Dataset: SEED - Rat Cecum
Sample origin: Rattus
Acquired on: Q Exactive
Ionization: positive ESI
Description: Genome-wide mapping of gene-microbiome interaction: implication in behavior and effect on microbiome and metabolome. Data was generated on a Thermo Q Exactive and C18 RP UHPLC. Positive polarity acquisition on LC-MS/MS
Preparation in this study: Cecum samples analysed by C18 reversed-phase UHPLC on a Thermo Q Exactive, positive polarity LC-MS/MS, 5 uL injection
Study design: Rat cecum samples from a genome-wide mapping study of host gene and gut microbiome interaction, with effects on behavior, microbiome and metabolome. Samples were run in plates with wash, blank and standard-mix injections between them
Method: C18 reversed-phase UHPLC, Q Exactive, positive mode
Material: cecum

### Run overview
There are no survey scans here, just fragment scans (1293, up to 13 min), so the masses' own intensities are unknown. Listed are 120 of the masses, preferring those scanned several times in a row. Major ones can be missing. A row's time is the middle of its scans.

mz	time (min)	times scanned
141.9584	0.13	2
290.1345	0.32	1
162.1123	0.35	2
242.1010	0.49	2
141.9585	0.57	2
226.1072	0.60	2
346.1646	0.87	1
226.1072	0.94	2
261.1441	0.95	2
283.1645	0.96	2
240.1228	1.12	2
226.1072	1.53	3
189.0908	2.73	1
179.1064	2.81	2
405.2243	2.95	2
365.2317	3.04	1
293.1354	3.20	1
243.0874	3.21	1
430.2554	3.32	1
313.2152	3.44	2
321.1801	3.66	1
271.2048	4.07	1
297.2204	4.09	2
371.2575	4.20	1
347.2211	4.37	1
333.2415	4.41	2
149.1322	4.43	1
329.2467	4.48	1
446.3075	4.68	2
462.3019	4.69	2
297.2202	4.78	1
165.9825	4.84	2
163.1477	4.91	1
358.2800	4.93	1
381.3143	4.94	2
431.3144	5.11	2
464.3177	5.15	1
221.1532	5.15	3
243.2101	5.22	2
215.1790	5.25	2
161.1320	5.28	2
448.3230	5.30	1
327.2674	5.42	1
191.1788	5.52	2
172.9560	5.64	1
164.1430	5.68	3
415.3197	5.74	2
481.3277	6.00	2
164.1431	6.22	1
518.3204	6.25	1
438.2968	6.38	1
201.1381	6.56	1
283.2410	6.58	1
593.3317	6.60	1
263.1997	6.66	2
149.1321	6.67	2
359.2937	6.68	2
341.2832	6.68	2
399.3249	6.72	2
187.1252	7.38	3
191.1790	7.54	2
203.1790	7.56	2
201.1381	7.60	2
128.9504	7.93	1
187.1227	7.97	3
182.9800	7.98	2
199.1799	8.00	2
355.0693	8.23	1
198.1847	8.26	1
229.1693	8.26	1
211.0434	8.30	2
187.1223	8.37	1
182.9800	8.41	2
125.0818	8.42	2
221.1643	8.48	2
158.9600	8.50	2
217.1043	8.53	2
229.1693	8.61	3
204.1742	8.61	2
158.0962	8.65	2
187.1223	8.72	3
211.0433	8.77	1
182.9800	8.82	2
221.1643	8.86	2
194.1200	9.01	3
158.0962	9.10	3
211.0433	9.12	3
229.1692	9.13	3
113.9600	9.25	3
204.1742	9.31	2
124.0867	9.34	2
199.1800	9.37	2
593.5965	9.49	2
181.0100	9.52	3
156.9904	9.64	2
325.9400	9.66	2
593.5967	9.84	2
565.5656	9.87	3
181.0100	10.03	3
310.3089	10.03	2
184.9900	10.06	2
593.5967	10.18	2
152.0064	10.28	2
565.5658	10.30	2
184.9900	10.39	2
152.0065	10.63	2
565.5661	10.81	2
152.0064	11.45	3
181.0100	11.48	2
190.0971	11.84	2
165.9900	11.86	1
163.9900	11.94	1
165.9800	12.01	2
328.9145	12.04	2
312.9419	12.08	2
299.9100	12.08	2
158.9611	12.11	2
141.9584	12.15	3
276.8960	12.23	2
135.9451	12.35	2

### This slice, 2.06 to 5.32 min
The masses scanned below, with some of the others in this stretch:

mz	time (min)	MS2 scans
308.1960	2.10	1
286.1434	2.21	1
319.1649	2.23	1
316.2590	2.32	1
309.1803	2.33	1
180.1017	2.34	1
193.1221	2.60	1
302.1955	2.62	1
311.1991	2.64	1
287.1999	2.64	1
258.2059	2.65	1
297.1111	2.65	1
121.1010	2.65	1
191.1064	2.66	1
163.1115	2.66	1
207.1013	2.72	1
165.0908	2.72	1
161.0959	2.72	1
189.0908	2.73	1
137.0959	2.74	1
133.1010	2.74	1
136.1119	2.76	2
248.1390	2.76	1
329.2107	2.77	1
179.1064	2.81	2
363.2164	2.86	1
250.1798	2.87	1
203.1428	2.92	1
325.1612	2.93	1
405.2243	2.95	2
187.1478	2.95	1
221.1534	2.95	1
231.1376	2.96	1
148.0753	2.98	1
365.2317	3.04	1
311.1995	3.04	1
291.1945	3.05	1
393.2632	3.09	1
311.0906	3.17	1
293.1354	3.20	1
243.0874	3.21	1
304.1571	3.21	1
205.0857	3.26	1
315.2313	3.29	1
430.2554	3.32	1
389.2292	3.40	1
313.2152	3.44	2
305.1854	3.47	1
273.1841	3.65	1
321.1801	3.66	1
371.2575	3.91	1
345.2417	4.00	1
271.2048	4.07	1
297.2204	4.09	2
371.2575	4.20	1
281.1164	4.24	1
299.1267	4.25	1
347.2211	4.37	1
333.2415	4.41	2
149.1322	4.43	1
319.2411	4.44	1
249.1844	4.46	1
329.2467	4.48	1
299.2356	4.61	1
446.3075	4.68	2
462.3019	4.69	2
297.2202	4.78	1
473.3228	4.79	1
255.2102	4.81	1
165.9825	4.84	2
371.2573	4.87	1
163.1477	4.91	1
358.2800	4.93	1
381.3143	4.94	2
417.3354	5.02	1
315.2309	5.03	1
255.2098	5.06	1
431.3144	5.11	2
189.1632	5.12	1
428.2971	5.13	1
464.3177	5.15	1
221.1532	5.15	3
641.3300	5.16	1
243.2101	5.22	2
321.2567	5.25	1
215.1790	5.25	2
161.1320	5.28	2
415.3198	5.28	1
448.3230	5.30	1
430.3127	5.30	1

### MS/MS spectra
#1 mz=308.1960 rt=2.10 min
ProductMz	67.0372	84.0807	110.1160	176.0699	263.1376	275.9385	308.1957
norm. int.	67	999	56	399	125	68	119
Ion formula C16H26N3O3+; adduct and structure open.
Fragment ions: 84.0807 = C5H10N+; 176.0699 = C10H10NO2+; 263.1376 = C14H19N2O3+ (C2H7N lost); 308.1957 = C16H26N3O3+ (precursor)

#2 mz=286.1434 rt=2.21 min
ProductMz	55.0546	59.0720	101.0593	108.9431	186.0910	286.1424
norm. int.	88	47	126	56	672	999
Ion formula C17H20NO3+; adduct and structure open.
Fragment ions: 55.0546 = C4H7+; 101.0593 = C5H9O2+; 186.0910 = C12H12NO+; 286.1424 = C17H20NO3+ (precursor)

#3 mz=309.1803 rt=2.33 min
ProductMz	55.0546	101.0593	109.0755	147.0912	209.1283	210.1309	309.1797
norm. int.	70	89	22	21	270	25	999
Ion formula probably C16H25N2O4+.
Fragment ions: 55.0546 = C4H7+; 101.0593 = C5H9O2+; 109.0755 = C6H9N2+; 147.0912 = C9H11N2+; 209.1283 = C11H17N2O2+; 309.1797 = C16H25N2O4+ (precursor)

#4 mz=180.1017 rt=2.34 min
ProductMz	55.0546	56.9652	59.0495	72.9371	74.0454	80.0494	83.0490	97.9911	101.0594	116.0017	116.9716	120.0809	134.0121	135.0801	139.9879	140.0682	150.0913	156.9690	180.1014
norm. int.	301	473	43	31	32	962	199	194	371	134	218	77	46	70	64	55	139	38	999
Ion formula C10H14NO2+; adduct and structure open.
Fragment ions: 55.0546 = C4H7+; 59.0495 = C3H7O+; 80.0494 = C5H6N+; 83.0490 = C5H7O+ (C5H7NO lost); 101.0594 = C5H9O2+ (C5H5N lost); 120.0809 = C8H10N+ (C2H4O2 lost); 135.0801 = C9H11O+ (CH3NO lost); 150.0913 = C9H12NO+ (CH2O lost); 180.1014 = C10H14NO2+ (precursor)
Structure candidates for C10H14NO2 [M]+, most likely first: carboxybutylpyridinium, O=C(O)CCCC[n+]1ccccc1 0.29; something else 0.71

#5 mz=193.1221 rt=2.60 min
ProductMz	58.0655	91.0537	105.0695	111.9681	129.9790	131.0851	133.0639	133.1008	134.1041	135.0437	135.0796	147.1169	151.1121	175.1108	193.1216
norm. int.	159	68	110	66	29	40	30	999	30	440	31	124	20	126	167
Ion formula C12H17O2+; adduct and structure open.
Fragment ions: 91.0537 = C7H7+; 105.0695 = C8H9+ (C4H8O2 lost); 133.1008 = C10H13+ (C2H4O2 lost); 135.0437 = C8H7O2+ (C4H10 lost); 147.1169 = C11H15+ (CH2O2 lost); 175.1108 = C12H15O+ (H2O lost); 193.1216 = C12H17O2+ (precursor)

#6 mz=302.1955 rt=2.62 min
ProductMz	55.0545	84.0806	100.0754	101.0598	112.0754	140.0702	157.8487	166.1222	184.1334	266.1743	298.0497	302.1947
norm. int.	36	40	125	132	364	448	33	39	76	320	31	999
Ion C15H28NO5+, likely [M+H]+ of C15H27NO5; structure open. Class: Fatty Acyls.
Fragment ions: 55.0545 = C4H7+; 84.0806 = C5H10N+; 100.0754 = C5H10NO+; 101.0598 = C5H9O2+; 112.0754 = C6H10NO+; 140.0702 = C7H10NO2+; 166.1222 = C10H16NO+; 184.1334 = C10H18NO2+; 266.1743 = C15H24NO3+ (2 H2O lost); 302.1947 = C15H28NO5+ (precursor)

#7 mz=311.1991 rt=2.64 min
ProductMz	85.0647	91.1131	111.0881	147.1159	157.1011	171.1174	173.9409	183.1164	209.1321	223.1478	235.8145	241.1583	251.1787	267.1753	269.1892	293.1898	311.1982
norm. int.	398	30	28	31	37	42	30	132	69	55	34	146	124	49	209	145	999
Ion formula C21H27O2+; adduct and structure open.
Fragment ions: 85.0647 = C5H9O+; 147.1159 = C11H15+; 157.1011 = C12H13+; 171.1174 = C13H15+; 183.1164 = C14H15+; 209.1321 = C16H17+; 223.1478 = C17H19+ (C4H8O2 lost); 241.1583 = C17H21O+ (C4H6O lost); 251.1787 = C19H23+ (C2H4O2 lost); 269.1892 = C19H25O+ (C2H2O lost); 293.1898 = C21H25O+ (H2O lost); 311.1982 = C21H27O2+ (precursor)
Structure candidates, most likely first: CC(=O)C1CC=C2C3=C(CCC21C)C1(C)CCC(=O)C=C1CC3 as [M+H]+ 0.26; CC(=O)C1CCC2C3C=CC4=CC(=O)CCC4(C)C3C(O)CC12C as [M+H-H2O]+ 0.09; 12ss-Hydroxy-pregna-4,6-dien-3,20-dion, CC(=O)C1CCC2C3C=CC4=CC(=O)CCC4(C)C3CC(O)C12C as [M+H-H2O]+ 0.08; something else 0.57

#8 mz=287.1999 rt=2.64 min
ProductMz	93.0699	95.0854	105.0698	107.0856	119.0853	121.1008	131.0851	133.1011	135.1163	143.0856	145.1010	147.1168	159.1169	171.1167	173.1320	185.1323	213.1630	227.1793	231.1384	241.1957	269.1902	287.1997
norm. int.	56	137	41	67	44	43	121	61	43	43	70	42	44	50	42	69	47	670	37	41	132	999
Ion formula C19H27O2+; adduct and structure open.
Fragment ions: 93.0699 = C7H9+; 95.0854 = C7H11+; 105.0698 = C8H9+; 107.0856 = C8H11+; 119.0853 = C9H11+; 121.1008 = C9H13+; 131.0851 = C10H11+; 133.1011 = C10H13+; 135.1163 = C10H15+; 143.0856 = C11H11+; 145.1010 = C11H13+; 147.1168 = C11H15+; 159.1169 = C12H15+; 171.1167 = C13H15+; 173.1320 = C13H17+; 185.1323 = C14H17+; 213.1630 = C16H21+ (C3H6O2 lost); 227.1793 = C17H23+ (C2H4O2 lost); 231.1384 = C15H19O2+ (C4H8 lost); 269.1902 = C19H25O+ (H2O lost); 287.1997 = C19H27O2+ (precursor)

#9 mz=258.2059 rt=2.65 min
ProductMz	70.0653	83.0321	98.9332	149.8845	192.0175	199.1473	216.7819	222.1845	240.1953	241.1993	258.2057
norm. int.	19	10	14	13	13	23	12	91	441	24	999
Ion C14H28NO3+, likely [M+H]+ of C14H27NO3; structure open.
Fragment ions: 70.0653 = C4H8N+; 222.1845 = C14H24NO+ (2 H2O lost); 240.1953 = C14H26NO2+ (H2O lost); 258.2057 = C14H28NO3+ (precursor)
Structure candidates for C14H27NO3 [M+H]+, most likely first: CC1NC(CCCCCCCC(=O)O)CCC1O 0.21; something else 0.79

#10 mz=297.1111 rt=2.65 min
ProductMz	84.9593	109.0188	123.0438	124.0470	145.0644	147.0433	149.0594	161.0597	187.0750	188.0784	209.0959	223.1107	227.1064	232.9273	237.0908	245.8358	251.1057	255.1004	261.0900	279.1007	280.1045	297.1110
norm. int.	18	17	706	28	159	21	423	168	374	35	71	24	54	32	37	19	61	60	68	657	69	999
Ion formula C18H17O4+; adduct and structure open.
Fragment ions: 123.0438 = C7H7O2+; 145.0644 = C10H9O+; 149.0594 = C9H9O2+; 161.0597 = C10H9O2+; 187.0750 = C12H11O2+; 209.0959 = C15H13O+ (C3H4O3 lost); 227.1064 = C15H15O2+ (C3H2O2 lost); 237.0908 = C16H13O2+ (C2H4O2 lost); 251.1057 = C17H15O2+ (CH2O2 lost); 255.1004 = C16H15O3+ (C2H2O lost); 261.0900 = C18H13O2+ (2 H2O lost); 279.1007 = C18H15O3+ (H2O lost); 297.1110 = C18H17O4+ (precursor)

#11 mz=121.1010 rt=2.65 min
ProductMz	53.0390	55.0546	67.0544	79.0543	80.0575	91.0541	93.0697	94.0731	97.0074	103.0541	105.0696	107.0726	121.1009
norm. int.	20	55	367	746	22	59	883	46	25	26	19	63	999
Ion formula C9H13+; adduct and structure open.
Fragment ions: 55.0546 = C4H7+ (C5H6 lost); 67.0544 = C5H7+ (C4H6 lost); 79.0543 = C6H7+ (C3H6 lost); 91.0541 = C7H7+ (C2H6 lost); 93.0697 = C7H9+ (C2H4 lost); 121.1009 = C9H13+ (precursor)

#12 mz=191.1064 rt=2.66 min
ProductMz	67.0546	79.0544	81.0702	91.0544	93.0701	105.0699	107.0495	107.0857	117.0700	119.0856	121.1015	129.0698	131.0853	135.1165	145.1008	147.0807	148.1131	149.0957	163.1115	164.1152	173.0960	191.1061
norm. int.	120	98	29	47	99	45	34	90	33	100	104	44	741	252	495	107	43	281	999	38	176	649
Ion formula C12H15O2+; adduct and structure open.
Fragment ions: 67.0546 = C5H7+; 79.0544 = C6H7+; 91.0544 = C7H7+; 93.0701 = C7H9+ (C5H6O2 lost); 105.0699 = C8H9+ (C4H6O2 lost); 107.0857 = C8H11+ (C4H4O2 lost); 119.0856 = C9H11+ (C3H4O2 lost); 121.1015 = C9H13+ (C3H2O2 lost); 129.0698 = C10H9+ (C2H6O2 lost); 131.0853 = C10H11+ (C2H4O2 lost); 135.1165 = C10H15+ (C2O2 lost); 145.1008 = C11H13+ (CH2O2 lost); 147.0807 = C10H11O+ (C2H4O lost); 149.0957 = C10H13O+ (C2H2O lost); 163.1115 = C11H15O+ (CO lost); 173.0960 = C12H13O+ (H2O lost); 191.1061 = C12H15O2+ (precursor)

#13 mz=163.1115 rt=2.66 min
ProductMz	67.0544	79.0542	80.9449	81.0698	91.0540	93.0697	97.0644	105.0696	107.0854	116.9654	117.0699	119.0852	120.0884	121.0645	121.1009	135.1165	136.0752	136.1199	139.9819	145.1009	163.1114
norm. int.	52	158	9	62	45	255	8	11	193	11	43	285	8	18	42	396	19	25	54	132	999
Ion formula C11H15O+; adduct and structure open.
Fragment ions: 67.0544 = C5H7+ (C6H8O lost); 79.0542 = C6H7+ (C5H8O lost); 81.0698 = C6H9+ (C5H6O lost); 91.0540 = C7H7+ (C4H8O lost); 93.0697 = C7H9+ (C4H6O lost); 107.0854 = C8H11+ (C3H4O lost); 117.0699 = C9H9+ (C2H6O lost); 119.0852 = C9H11+ (C2H4O lost); 121.0645 = C8H9O+ (C3H6 lost); 121.1009 = C9H13+ (C2H2O lost); 135.1165 = C10H15+ (CO lost); 145.1009 = C11H13+ (H2O lost); 163.1114 = C11H15O+ (precursor)

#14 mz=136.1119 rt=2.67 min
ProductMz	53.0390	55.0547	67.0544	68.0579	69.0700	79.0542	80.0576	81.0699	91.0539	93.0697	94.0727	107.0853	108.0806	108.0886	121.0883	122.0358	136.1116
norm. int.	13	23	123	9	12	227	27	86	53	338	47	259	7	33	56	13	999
Ion formula C9H14N+; adduct and structure open.
Fragment ions: 55.0547 = C4H7+ (C5H7N lost); 67.0544 = C5H7+ (C4H7N lost); 79.0542 = C6H7+ (C3H7N lost); 81.0699 = C6H9+ (C3H5N lost); 91.0539 = C7H7+ (C2H7N lost); 93.0697 = C7H9+ (C2H5N lost); 107.0853 = C8H11+ (CH3N lost); 121.0883 = C8H11N+•; 136.1116 = C9H14N+ (precursor)

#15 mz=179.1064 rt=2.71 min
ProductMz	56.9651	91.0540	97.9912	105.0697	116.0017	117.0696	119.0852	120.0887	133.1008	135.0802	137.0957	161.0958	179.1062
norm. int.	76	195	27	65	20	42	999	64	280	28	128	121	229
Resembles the [M+H-H2O]+ spectrum of 3-hydroxy-4,6-nonadienoic acid (CCC=CC=CC(O)CC(=O)O, m/z 153.0910); the precursor differs by +C2H2. That gives C11H15O2+. Reads as C2H2 more (two carbons and a double bond). The link is tentative.
Fragment ions: 91.0540 = C7H7+ (C4H8O2 lost); 105.0697 = C8H9+ (C3H6O2 lost); 117.0696 = C9H9+ (C2H6O2 lost); 119.0852 = C9H11+ (C2H4O2 lost); 133.1008 = C10H13+ (CH2O2 lost); 135.0802 = C9H11O+ (C2H4O lost); 137.0957 = C9H13O+ (C2H2O lost); 161.0958 = C11H13O+ (H2O lost); 179.1062 = C11H15O2+ (precursor)

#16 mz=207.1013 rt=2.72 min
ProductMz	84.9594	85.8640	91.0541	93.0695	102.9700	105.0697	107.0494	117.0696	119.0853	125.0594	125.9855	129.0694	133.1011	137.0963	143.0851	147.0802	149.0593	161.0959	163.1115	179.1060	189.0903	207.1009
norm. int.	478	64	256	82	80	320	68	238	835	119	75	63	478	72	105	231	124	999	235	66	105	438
Ion formula C12H15O3+; adduct and structure open.
Fragment ions: 91.0541 = C7H7+; 93.0695 = C7H9+; 105.0697 = C8H9+; 107.0494 = C7H7O+; 117.0696 = C9H9+ (C3H6O3 lost); 119.0853 = C9H11+ (C3H4O3 lost); 125.0594 = C7H9O2+ (C5H6O lost); 129.0694 = C10H9+ (C2H6O3 lost); 133.1011 = C10H13+ (C2H2O3 lost); 137.0963 = C9H13O+ (C3H2O2 lost); 143.0851 = C11H11+ (CH2O2 + H2O lost); 147.0802 = C10H11O+ (C2H4O2 lost); 149.0593 = C9H9O2+ (C3H6O lost); 161.0959 = C11H13O+ (CH2O2 lost); 163.1115 = C11H15O+ (CO2 lost); 179.1060 = C11H15O2+ (CO lost); 189.0903 = C12H13O2+ (H2O lost); 207.1009 = C12H15O3+ (precursor)
Structure candidates for C12H14O3 [M+H]+, most likely first: 4-methyl-2-oxatricyclo[6.3.1.04,12]dodec-7-ene-3,9-dione, CC12CCC=C3C(=O)CCC(OC1=O)C32 0.08; 3a,4,5,6,9,10-hexahydro-1H-benzo[d][1]benzofuran-2,8-dione, O=C1C=C2CCCC3OC(=O)CC23CC1 0.08; CC12CCC(=O)C1C1(C=CC(=O)O1)CC2 0.06; something else 0.78

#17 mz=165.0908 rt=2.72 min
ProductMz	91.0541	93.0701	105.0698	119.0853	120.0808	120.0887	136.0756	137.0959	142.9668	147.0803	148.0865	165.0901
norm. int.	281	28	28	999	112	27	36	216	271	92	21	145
Formula only (level 4): ion C10H13O2+; adduct uncertain.
Fragment ions: 91.0541 = C7H7+ (C3H6O2 lost); 119.0853 = C9H11+ (CH2O2 lost); 137.0959 = C9H13O+ (CO lost); 147.0803 = C10H11O+ (H2O lost); 165.0901 = C10H13O2+ (precursor)

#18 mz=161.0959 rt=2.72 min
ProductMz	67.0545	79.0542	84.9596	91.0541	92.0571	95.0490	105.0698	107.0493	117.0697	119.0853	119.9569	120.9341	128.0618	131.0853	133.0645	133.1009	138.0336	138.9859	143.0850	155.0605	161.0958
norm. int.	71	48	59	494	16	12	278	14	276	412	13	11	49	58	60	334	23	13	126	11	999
Ion formula C11H13O+; adduct and structure open.
Fragment ions: 67.0545 = C5H7+ (C6H6O lost); 79.0542 = C6H7+ (C5H6O lost); 91.0541 = C7H7+ (C4H6O lost); 105.0698 = C8H9+ (C3H4O lost); 117.0697 = C9H9+ (C2H4O lost); 119.0853 = C9H11+ (C2H2O lost); 131.0853 = C10H11+ (CH2O lost); 133.0645 = C9H9O+ (C2H4 lost); 133.1009 = C10H13+ (CO lost); 143.0850 = C11H11+ (H2O lost); 161.0958 = C11H13O+ (precursor)

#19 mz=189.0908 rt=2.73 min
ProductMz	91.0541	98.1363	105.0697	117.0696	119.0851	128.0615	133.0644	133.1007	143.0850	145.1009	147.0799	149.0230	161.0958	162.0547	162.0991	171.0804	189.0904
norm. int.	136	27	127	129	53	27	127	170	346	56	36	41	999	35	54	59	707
Ion formula C12H13O2+; adduct and structure open.
Fragment ions: 91.0541 = C7H7+ (C5H6O2 lost); 105.0697 = C8H9+ (C4H4O2 lost); 117.0696 = C9H9+ (C3H4O2 lost); 119.0851 = C9H11+ (C3H2O2 lost); 133.0644 = C9H9O+ (C3H4O lost); 133.1007 = C10H13+ (C2O2 lost); 143.0850 = C11H11+ (CH2O2 lost); 145.1009 = C11H13+ (CO2 lost); 161.0958 = C11H13O+ (CO lost); 171.0804 = C12H11O+ (H2O lost); 189.0904 = C12H13O2+ (precursor)

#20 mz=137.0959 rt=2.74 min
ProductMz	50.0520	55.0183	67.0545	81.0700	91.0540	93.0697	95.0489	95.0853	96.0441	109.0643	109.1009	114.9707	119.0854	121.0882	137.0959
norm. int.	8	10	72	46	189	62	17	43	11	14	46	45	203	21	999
Ion formula C9H13O+; adduct and structure open.
Fragment ions: 55.0183 = C3H3O+ (C6H10 lost); 67.0545 = C5H7+ (C4H6O lost); 81.0700 = C6H9+ (C3H4O lost); 91.0540 = C7H7+ (C2H6O lost); 93.0697 = C7H9+ (C2H4O lost); 95.0489 = C6H7O+ (C3H6 lost); 95.0853 = C7H11+ (C2H2O lost); 109.0643 = C7H9O+ (C2H4 lost); 109.1009 = C8H13+ (CO lost); 119.0854 = C9H11+ (H2O lost); 137.0959 = C9H13O+ (precursor)

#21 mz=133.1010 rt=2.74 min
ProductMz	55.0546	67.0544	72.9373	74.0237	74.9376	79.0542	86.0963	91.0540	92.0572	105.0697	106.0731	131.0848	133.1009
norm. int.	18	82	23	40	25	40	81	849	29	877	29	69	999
Ion formula C10H13+; adduct and structure open.
Fragment ions: 67.0544 = C5H7+ (C5H6 lost); 79.0542 = C6H7+ (C4H6 lost); 91.0540 = C7H7+ (C3H6 lost); 105.0697 = C8H9+ (C2H4 lost); 133.1009 = C10H13+ (precursor)

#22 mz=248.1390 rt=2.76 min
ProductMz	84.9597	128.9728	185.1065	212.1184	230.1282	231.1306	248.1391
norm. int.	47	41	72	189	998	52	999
Ion formula probably C13H18N3O2+.
Fragment ions: 185.1065 = C12H13N2+ (CH5NO2 lost); 212.1184 = C13H14N3+ (2 H2O lost); 230.1282 = C13H16N3O+ (H2O lost); 248.1391 = C13H18N3O2+ (precursor)

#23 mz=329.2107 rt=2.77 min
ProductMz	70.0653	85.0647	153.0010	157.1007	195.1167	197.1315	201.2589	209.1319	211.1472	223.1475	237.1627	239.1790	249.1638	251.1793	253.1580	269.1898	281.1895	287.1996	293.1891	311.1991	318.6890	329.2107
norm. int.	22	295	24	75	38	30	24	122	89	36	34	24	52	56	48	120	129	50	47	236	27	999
Ion formula C21H29O3+; adduct and structure open.
Fragment ions: 85.0647 = C5H9O+; 157.1007 = C12H13+; 195.1167 = C15H15+; 197.1315 = C15H17+; 209.1319 = C16H17+; 211.1472 = C16H19+; 223.1475 = C17H19+; 237.1627 = C18H21+ (C3H8O3 lost); 239.1790 = C18H23+ (C3H6O3 lost); 249.1638 = C19H21+; 251.1793 = C19H23+ (C2H6O3 lost); 253.1580 = C18H21O+ (C3H8O2 lost); 269.1898 = C19H25O+ (C2H4O2 lost); 281.1895 = C20H25O+ (CH4O2 lost); 287.1996 = C19H27O2+ (C2H2O lost); 293.1891 = C21H25O+ (2 H2O lost); 311.1991 = C21H27O2+ (H2O lost); 329.2107 = C21H29O3+ (precursor)

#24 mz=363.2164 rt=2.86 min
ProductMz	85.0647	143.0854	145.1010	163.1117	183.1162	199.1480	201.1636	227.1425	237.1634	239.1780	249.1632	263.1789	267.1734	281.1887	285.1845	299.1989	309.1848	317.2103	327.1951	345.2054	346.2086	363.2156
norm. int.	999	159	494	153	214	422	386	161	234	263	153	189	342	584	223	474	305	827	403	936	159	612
Ion C21H31O5+, likely [M+H]+ of C21H30O5; structure open. Class: Steroids and steroid derivatives.
Fragment ions: 85.0647 = C5H9O+; 143.0854 = C11H11+; 145.1010 = C11H13+; 163.1117 = C11H15O+; 183.1162 = C14H15+; 199.1480 = C15H19+; 201.1636 = C15H21+; 227.1425 = C16H19O+; 237.1634 = C18H21+; 239.1780 = C18H23+; 249.1632 = C19H21+; 263.1789 = C20H23+; 267.1734 = C19H23O+; 281.1887 = C20H25O+; 285.1845 = C19H25O2+ (C2H6O3 lost); 299.1989 = C20H27O2+ (CH2O2 + H2O lost); 309.1848 = C21H25O2+ (3 H2O lost); 317.2103 = C20H29O3+ (CH2O2 lost); 327.1951 = C21H27O3+ (2 H2O lost); 345.2054 = C21H29O4+ (H2O lost); 363.2156 = C21H31O5+ (precursor)
Structure candidates for C21H30O5 [M+H]+, most likely first: 5beta-Dihydroaldosterone, CC12CCC(=O)CC1CCC1C2C(O)CC2(C=O)C(C(=O)CO)CCC12 0.10; CC(=O)C1CCC2C3CCC4CC(=O)CCC4(C)C3C(O)CC12C(=O)O 0.05; something else 0.85

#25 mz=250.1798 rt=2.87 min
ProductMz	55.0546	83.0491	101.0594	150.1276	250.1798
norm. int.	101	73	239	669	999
Ion formula C15H24NO2+; adduct and structure open.
Fragment ions: 55.0546 = C4H7+; 83.0491 = C5H7O+; 101.0594 = C5H9O2+; 150.1276 = C10H16N+; 250.1798 = C15H24NO2+ (precursor)

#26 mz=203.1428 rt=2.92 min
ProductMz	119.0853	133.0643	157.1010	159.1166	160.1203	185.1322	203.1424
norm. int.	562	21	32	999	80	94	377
Ion formula C14H19O+; adduct and structure open. Possibly formed in the source.
Fragment ions: 119.0853 = C9H11+ (C5H8O lost); 159.1166 = C12H15+ (C2H4O lost); 185.1322 = C14H17+ (H2O lost); 203.1424 = C14H19O+ (precursor)

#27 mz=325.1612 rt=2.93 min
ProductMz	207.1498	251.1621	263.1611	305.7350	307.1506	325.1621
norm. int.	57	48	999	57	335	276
Ion formula C15H26NaO6+; adduct and structure open.
Fragment ions: 251.1621 = C13H24NaO3+ (C2H2O3 lost); 263.1611 = C14H24NaO3+ (CH2O3 lost); 307.1506 = C15H24NaO5+ (H2O lost); 325.1621 = C15H26NaO6+ (precursor)

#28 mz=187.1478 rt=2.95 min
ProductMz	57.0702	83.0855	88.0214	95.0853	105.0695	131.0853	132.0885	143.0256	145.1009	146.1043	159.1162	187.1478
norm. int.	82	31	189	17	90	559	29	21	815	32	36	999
Ion formula C14H19+; adduct and structure open.
Fragment ions: 57.0702 = C4H9+; 105.0695 = C8H9+ (C6H10 lost); 131.0853 = C10H11+ (C4H8 lost); 145.1009 = C11H13+ (C3H6 lost); 159.1162 = C12H15+ (C2H4 lost); 187.1478 = C14H19+ (precursor)

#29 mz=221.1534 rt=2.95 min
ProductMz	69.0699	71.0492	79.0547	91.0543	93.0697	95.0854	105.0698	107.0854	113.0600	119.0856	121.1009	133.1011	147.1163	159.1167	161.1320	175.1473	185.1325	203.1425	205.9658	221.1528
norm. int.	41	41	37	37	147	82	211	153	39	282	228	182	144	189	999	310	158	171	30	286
Ion C14H21O2+, likely [M+H]+ of C14H20O2; structure open.
Fragment ions: 69.0699 = C5H9+; 71.0492 = C4H7O+; 93.0697 = C7H9+; 95.0854 = C7H11+; 105.0698 = C8H9+; 107.0854 = C8H11+; 119.0856 = C9H11+; 121.1009 = C9H13+; 133.1011 = C10H13+ (C4H8O2 lost); 147.1163 = C11H15+ (C3H6O2 lost); 159.1167 = C12H15+ (C2H6O2 lost); 161.1320 = C12H17+ (C2H4O2 lost); 175.1473 = C13H19+ (CH2O2 lost); 185.1325 = C14H17+ (2 H2O lost); 203.1425 = C14H19O+ (H2O lost); 221.1528 = C14H21O2+ (precursor)

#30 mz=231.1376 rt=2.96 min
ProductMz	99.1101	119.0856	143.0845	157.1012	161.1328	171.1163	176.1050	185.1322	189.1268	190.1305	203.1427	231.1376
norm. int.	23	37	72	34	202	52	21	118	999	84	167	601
Ion formula C15H19O2+; adduct and structure open.
Fragment ions: 143.0845 = C11H11+ (C4H8O2 lost); 161.1328 = C12H17+ (C3H2O2 lost); 171.1163 = C13H15+ (C2H4O2 lost); 185.1322 = C14H17+ (CH2O2 lost); 189.1268 = C13H17O+ (C2H2O lost); 203.1427 = C14H19O+ (CO lost); 231.1376 = C15H19O2+ (precursor)

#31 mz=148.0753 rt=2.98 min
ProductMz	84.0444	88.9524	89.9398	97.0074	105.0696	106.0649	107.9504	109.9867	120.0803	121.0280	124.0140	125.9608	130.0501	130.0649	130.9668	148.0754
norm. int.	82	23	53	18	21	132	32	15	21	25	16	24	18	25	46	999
Ion formula C9H10NO+; adduct and structure open.
Fragment ions: 84.0444 = C4H6NO+ (C5H4 lost); 105.0696 = C8H9+ (HNCO lost); 106.0649 = C7H8N+ (C2H2O lost); 120.0803 = C8H10N+ (CO lost); 130.0649 = C9H8N+ (H2O lost); 148.0754 = C9H10NO+ (precursor)
Structure candidates for C9H9NO [M+H]+, most likely first: O=C1CCc2ccccc2N1 0.38; 2,3-dihydro-1H-quinolin-4-one, O=C1CCNc2ccccc21 0.05; something else 0.57

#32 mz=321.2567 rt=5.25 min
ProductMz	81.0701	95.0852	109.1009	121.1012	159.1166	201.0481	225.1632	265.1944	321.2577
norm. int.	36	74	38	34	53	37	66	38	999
Ion formula probably C24H33+.
Fragment ions: 81.0701 = C6H9+; 95.0852 = C7H11+; 109.1009 = C8H13+; 121.1012 = C9H13+; 159.1166 = C12H15+; 225.1632 = C17H21+ (C7H12 lost); 265.1944 = C20H25+ (C4H8 lost); 321.2577 = C24H33+ (precursor)

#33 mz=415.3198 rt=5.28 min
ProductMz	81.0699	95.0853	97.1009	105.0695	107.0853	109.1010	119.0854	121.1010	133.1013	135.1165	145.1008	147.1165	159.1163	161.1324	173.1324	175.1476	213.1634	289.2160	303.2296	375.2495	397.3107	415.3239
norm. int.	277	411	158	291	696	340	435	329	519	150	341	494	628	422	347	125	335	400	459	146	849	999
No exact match. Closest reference: Latimerol, CC(CCCC(CO)CO)C1CCC2C3C(O)CC4CC(O)CCC4(C)C3CC(O)C12C ([M+H-2H2O]+ 417.3363), shifted by -2.0157 (-H2). That gives C27H43O3+. The link is tentative.
Fragment ions: 95.0853 = C7H11+; 105.0695 = C8H9+; 107.0853 = C8H11+; 109.1010 = C8H13+; 119.0854 = C9H11+; 121.1010 = C9H13+; 133.1013 = C10H13+; 135.1165 = C10H15+; 145.1008 = C11H13+; 147.1165 = C11H15+; 159.1163 = C12H15+; 161.1324 = C12H17+; 173.1324 = C13H17+; 175.1476 = C13H19+; 213.1634 = C16H21+; 289.2160 = C19H29O2+; 397.3107 = C27H41O2+ (H2O lost); 415.3239 = C27H43O3+ (precursor)

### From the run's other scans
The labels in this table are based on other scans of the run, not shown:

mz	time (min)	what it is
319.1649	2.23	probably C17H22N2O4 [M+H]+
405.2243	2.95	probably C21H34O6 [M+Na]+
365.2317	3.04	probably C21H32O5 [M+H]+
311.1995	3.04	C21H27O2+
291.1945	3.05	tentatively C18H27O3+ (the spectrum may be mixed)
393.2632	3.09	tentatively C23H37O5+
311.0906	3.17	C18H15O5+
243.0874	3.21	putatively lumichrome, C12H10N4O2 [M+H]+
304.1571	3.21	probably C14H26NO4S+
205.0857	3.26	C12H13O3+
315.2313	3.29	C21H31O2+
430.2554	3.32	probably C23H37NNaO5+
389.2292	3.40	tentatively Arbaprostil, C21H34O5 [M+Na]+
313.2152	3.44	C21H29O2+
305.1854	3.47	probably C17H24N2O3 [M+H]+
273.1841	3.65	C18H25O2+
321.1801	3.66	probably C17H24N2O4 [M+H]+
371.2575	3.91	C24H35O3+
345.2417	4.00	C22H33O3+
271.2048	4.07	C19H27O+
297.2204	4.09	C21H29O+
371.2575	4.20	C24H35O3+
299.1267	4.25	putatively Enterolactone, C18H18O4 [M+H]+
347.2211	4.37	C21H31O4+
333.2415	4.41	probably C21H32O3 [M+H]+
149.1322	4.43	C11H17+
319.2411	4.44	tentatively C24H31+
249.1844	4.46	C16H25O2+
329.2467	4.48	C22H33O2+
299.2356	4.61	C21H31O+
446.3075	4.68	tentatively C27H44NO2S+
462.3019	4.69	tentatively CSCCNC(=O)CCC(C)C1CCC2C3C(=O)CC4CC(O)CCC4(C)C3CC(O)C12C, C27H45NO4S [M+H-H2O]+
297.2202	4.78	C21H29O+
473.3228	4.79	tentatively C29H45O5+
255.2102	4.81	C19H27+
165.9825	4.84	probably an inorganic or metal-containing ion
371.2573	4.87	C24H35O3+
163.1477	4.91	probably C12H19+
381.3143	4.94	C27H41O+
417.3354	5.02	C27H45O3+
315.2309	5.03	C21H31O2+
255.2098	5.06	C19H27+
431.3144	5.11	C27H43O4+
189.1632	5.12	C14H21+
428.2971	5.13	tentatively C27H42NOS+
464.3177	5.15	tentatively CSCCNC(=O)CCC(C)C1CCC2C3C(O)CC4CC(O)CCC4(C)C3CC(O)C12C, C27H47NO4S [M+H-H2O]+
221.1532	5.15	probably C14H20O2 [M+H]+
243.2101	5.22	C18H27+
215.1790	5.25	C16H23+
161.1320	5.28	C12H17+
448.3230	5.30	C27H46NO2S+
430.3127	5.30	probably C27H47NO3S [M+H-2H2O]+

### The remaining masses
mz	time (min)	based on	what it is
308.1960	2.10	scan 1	C16H26N3O3+
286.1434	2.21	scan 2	C17H20NO3+
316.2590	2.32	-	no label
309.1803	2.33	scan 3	tentatively C16H25N2O4+
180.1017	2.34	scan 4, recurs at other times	C10H14NO2+ (perhaps background, or a peak's tail)
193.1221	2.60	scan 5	C12H17O2+
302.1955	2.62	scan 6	probably C15H27NO5 [M+H]+
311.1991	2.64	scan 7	C21H27O2+
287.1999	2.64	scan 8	C19H27O2+
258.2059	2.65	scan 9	probably C14H27NO3 [M+H]+
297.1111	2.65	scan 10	C18H17O4+
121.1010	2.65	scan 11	C9H13+
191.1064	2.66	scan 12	C12H15O2+
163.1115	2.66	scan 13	C11H15O+
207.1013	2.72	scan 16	C12H15O3+
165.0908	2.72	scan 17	C10H13O2+
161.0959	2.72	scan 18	C11H13O+
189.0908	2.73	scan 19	C12H13O2+
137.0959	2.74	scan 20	C9H13O+
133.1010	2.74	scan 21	C10H13+
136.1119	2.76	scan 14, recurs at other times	C9H14N+ (perhaps background, or a peak's tail)
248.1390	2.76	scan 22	tentatively C13H18N3O2+
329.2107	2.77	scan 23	C21H29O3+
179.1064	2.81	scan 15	C11H15O2+
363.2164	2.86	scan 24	probably C21H30O5 [M+H]+
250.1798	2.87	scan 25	C15H24NO2+
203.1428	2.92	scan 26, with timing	probably [M+H-H2O]+ of the molecule that gives 221.1534 (C14H20O2)
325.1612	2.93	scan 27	C15H26NaO6+
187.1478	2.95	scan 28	C14H19+
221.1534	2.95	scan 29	probably C14H20O2 [M+H]+
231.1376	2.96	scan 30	C15H19O2+
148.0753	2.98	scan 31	C9H10NO+
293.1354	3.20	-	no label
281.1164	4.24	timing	probably [M+H-H2O]+ of the molecule that gives 299.1267 (putatively Enterolactone)
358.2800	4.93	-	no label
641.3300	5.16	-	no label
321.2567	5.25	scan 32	tentatively C24H33+
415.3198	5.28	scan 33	C27H43O3+

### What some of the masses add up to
- At 2.95 min, 2 masses probably come from one molecule, C14H20O2: 221.1534 [M+H]+ and 203.1428 [M+H-H2O]+.
- At 4.25 min, 2 masses probably come from one molecule, putatively Enterolactone (C18H18O4): 299.1267 [M+H]+ and 281.1164 [M+H-H2O]+.